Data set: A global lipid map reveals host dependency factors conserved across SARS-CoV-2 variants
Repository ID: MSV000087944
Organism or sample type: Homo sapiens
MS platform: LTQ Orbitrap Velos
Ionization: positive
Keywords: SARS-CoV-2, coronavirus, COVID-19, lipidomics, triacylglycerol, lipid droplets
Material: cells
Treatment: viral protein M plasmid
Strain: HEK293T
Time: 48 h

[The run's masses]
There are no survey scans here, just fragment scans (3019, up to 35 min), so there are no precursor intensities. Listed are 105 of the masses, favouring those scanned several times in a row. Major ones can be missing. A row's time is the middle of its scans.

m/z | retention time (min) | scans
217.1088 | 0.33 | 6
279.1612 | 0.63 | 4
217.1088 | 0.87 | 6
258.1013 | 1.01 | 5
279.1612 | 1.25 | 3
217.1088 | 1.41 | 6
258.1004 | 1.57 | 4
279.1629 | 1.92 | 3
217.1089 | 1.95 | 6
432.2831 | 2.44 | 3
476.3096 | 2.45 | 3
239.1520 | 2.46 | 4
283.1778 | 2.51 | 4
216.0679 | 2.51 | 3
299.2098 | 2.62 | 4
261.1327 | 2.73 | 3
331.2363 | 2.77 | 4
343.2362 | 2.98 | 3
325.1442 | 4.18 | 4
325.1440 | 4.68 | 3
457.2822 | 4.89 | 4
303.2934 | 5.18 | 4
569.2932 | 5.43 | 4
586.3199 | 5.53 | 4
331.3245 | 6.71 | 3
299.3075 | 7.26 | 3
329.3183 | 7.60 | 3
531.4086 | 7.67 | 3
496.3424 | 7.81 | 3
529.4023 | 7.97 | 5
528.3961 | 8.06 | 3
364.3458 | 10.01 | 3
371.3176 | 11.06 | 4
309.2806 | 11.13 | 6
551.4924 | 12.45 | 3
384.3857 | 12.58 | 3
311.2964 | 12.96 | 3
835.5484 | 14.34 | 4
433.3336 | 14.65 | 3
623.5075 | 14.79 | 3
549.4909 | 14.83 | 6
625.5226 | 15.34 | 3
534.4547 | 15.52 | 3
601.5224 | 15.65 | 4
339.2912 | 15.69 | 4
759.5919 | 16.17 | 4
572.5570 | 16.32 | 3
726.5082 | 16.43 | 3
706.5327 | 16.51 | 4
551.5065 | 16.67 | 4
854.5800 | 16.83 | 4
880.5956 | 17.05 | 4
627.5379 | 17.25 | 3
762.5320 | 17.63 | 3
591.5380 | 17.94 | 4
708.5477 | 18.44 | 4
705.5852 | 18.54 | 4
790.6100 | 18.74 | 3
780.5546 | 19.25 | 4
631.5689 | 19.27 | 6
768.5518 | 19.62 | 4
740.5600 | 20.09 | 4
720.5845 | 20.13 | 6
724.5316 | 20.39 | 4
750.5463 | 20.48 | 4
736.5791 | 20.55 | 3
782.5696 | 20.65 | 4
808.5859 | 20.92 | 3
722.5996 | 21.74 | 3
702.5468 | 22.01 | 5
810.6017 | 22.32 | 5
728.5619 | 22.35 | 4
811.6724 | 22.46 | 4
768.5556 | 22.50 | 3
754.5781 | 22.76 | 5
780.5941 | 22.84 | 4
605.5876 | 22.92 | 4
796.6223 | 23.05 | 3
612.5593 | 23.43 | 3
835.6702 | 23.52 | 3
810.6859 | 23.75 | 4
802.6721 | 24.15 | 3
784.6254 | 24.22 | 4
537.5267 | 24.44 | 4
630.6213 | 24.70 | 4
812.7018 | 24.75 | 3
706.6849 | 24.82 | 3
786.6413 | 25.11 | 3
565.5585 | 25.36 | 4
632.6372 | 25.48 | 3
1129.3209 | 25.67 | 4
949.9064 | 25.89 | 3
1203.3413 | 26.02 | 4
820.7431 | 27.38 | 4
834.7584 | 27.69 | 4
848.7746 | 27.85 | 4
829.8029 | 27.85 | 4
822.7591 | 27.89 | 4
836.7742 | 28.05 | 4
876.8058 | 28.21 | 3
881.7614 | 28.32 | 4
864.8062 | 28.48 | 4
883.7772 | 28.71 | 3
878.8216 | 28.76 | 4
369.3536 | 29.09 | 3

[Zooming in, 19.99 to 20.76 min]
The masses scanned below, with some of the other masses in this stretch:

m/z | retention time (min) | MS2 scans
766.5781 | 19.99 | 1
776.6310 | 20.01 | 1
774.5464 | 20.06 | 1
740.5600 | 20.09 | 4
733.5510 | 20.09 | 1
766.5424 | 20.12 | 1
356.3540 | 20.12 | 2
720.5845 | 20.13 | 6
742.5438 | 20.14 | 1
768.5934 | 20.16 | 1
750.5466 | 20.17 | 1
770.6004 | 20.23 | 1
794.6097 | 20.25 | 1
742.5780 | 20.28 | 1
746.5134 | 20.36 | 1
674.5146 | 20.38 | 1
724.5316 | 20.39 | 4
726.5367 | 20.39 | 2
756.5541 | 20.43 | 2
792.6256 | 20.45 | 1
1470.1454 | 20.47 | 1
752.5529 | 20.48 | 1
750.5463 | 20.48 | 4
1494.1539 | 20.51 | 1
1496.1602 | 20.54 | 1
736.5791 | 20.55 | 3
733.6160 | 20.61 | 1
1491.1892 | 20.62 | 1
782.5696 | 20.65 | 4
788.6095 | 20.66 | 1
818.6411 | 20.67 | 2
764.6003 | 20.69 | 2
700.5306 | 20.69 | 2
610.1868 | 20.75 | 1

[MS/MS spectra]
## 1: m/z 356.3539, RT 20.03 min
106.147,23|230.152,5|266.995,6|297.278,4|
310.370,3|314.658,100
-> The ion is C22H46NO2+. Some main peaks are unassigned, so the spectrum may be mixed.

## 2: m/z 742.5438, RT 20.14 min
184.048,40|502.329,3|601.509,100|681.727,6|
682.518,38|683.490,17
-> Tentative composition C41H77NO8P+. This scan alone may not settle the call.

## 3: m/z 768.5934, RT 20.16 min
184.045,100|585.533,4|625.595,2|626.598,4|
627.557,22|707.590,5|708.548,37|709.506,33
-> Tentative composition C44H83NO7P+. This scan alone may not settle the call.

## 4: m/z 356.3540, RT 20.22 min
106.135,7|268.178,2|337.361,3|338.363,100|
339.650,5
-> Tentative composition C22H46NO2+. Some main peaks are unassigned, so the spectrum may be mixed.

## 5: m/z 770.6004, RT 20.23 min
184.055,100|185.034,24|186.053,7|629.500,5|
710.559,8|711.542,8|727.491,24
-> Tentative composition C44H83NO7P+. What was isolated is the M+2 isotope of that ion.

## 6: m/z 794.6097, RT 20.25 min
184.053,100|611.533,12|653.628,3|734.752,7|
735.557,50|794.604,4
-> A weak lead: PC 38:3, C46H86NO8P, [M+H-H2O]+. This scan alone may not settle the call. Confidence 0.69.
Fragment ions: 794.604 C46H85NO7P+ precursor; 611.533 C40H69NO3+•

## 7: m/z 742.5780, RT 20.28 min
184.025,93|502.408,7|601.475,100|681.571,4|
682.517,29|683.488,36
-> Tentative composition C42H81NO7P+. This scan alone may not settle the call.

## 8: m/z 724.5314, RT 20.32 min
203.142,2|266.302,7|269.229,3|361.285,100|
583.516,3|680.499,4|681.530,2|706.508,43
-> Tentative composition C41H75NO7P+. This scan alone may not settle the call.

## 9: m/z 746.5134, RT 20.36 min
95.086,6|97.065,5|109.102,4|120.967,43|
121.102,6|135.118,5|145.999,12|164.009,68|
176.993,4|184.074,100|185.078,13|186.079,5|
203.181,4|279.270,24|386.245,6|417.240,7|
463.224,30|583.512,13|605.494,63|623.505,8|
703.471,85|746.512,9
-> Tentative composition C41H74NNaO7P+. Confidence 0.71. Likely class: Glycerophospholipids. This scan alone may not settle the call.
Fragment ions: 746.512 C41H74NNaO7P+ precursor; 703.471 C39H69NaO7P+ loss of C2H5N; 605.494 C39H66NaO3+ loss of C2H8NO4P; 583.512 C39H67O3+ loss of C2H7NNaO4P; 463.224 C23H37NaO6P+; 417.240 C19H39NaO6P+; 386.245 C18H38NNaO4P+; 279.270 C19H35O+; 203.181 C15H23+; 176.993 C3H7NaO5P+; 164.009 C2H8NNaO4P+; 145.999 C2H6NNaO3P+; 135.118 C10H15+; 121.102 C9H13+; 109.102 C8H13+; 97.065 C6H9O+; 95.086 C7H11+

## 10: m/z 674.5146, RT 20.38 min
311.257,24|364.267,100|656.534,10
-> Tentative composition C37H73NO7P+.

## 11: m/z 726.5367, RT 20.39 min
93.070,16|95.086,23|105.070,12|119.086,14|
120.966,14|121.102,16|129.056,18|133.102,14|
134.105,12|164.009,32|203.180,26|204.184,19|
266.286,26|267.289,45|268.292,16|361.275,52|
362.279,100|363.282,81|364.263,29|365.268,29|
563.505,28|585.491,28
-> Tentative composition C41H75NO7P+. What was isolated is the M+2 isotope of that ion. Confidence 0.82.

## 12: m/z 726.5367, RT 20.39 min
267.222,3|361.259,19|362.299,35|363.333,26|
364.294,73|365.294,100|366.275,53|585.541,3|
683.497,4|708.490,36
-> Tentative composition C41H75NO7P+. What was isolated is the M+2 isotope of that ion.

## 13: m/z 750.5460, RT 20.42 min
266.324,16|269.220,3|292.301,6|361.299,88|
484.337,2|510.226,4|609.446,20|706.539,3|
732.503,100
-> The ion is C43H77NO7P+. This scan alone may not settle the call.

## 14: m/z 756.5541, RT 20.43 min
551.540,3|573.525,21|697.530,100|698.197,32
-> Tentative composition C40H80NNaO8P+. This scan alone may not settle the call. Some main peaks are unassigned, so the spectrum may be mixed.

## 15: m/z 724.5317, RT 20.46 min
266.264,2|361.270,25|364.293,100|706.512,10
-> The ion is C41H75NO7P+. This scan alone may not settle the call. Some main peaks are unassigned, so the spectrum may be mixed.

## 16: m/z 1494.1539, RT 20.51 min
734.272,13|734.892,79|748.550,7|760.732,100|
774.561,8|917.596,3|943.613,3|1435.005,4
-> Tentative composition C80H164N2NaO16P2+. Another ion of the same compound would help confirm this. Some main peaks are unassigned, so the spectrum may be mixed.

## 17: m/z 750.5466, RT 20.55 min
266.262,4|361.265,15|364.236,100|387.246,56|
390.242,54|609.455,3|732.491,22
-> The ion is C43H77NO7P+. This scan alone may not settle the call.

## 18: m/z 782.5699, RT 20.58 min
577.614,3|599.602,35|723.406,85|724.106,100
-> The ion is C42H82NNaO8P+. This scan alone may not settle the call. Some main peaks are unassigned, so the spectrum may be mixed.

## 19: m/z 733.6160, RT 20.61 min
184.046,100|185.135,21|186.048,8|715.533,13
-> Tentative composition C41H84N2O6P+. What was isolated is the M+2 isotope of that ion.

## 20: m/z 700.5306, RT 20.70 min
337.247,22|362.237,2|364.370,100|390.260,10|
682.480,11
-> The ion is C39H75NO7P+. This scan alone may not settle the call.

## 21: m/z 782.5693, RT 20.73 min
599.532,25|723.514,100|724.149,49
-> The ion is C42H82NNaO8P+. This scan alone may not settle the call.

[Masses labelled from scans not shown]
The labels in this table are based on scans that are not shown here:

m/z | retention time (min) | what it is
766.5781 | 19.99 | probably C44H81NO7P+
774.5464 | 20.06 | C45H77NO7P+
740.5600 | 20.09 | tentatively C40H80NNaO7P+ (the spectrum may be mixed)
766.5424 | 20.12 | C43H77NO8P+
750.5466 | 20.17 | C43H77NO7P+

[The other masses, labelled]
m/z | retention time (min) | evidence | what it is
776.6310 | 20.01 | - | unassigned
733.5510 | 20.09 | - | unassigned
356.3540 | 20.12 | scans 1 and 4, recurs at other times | probably C22H46NO2+ (the spectrum may be mixed) (perhaps background, or a peak's tail)
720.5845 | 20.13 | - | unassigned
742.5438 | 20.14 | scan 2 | tentatively C41H77NO8P+
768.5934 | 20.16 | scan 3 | tentatively C44H83NO7P+
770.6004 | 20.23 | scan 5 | perhaps an isotope peak of C44H83NO7P+
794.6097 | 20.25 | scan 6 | tentatively PC 38:3, C46H86NO8P [M+H-H2O]+
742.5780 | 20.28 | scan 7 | tentatively C42H81NO7P+
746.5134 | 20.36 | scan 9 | tentatively C41H74NNaO7P+
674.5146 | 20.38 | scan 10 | tentatively C37H73NO7P+
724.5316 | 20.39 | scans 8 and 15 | tentatively C41H75NO7P+
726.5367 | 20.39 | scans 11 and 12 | perhaps an isotope peak of C41H75NO7P+
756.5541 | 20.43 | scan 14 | tentatively C40H80NNaO8P+ (the spectrum may be mixed)
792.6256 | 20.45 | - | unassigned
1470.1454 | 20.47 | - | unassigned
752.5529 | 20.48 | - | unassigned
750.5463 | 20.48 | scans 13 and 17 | probably C43H77NO7P+
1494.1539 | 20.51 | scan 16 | tentatively C80H164N2NaO16P2+ (the spectrum may be mixed)
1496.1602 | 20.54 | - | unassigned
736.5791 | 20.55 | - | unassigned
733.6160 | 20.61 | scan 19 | perhaps an isotope peak of C41H84N2O6P+
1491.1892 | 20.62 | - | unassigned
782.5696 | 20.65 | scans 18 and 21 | probably C42H82NNaO8P+ (the spectrum may be mixed)
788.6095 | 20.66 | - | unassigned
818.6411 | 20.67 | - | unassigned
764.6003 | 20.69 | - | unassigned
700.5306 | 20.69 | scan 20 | probably C39H75NO7P+
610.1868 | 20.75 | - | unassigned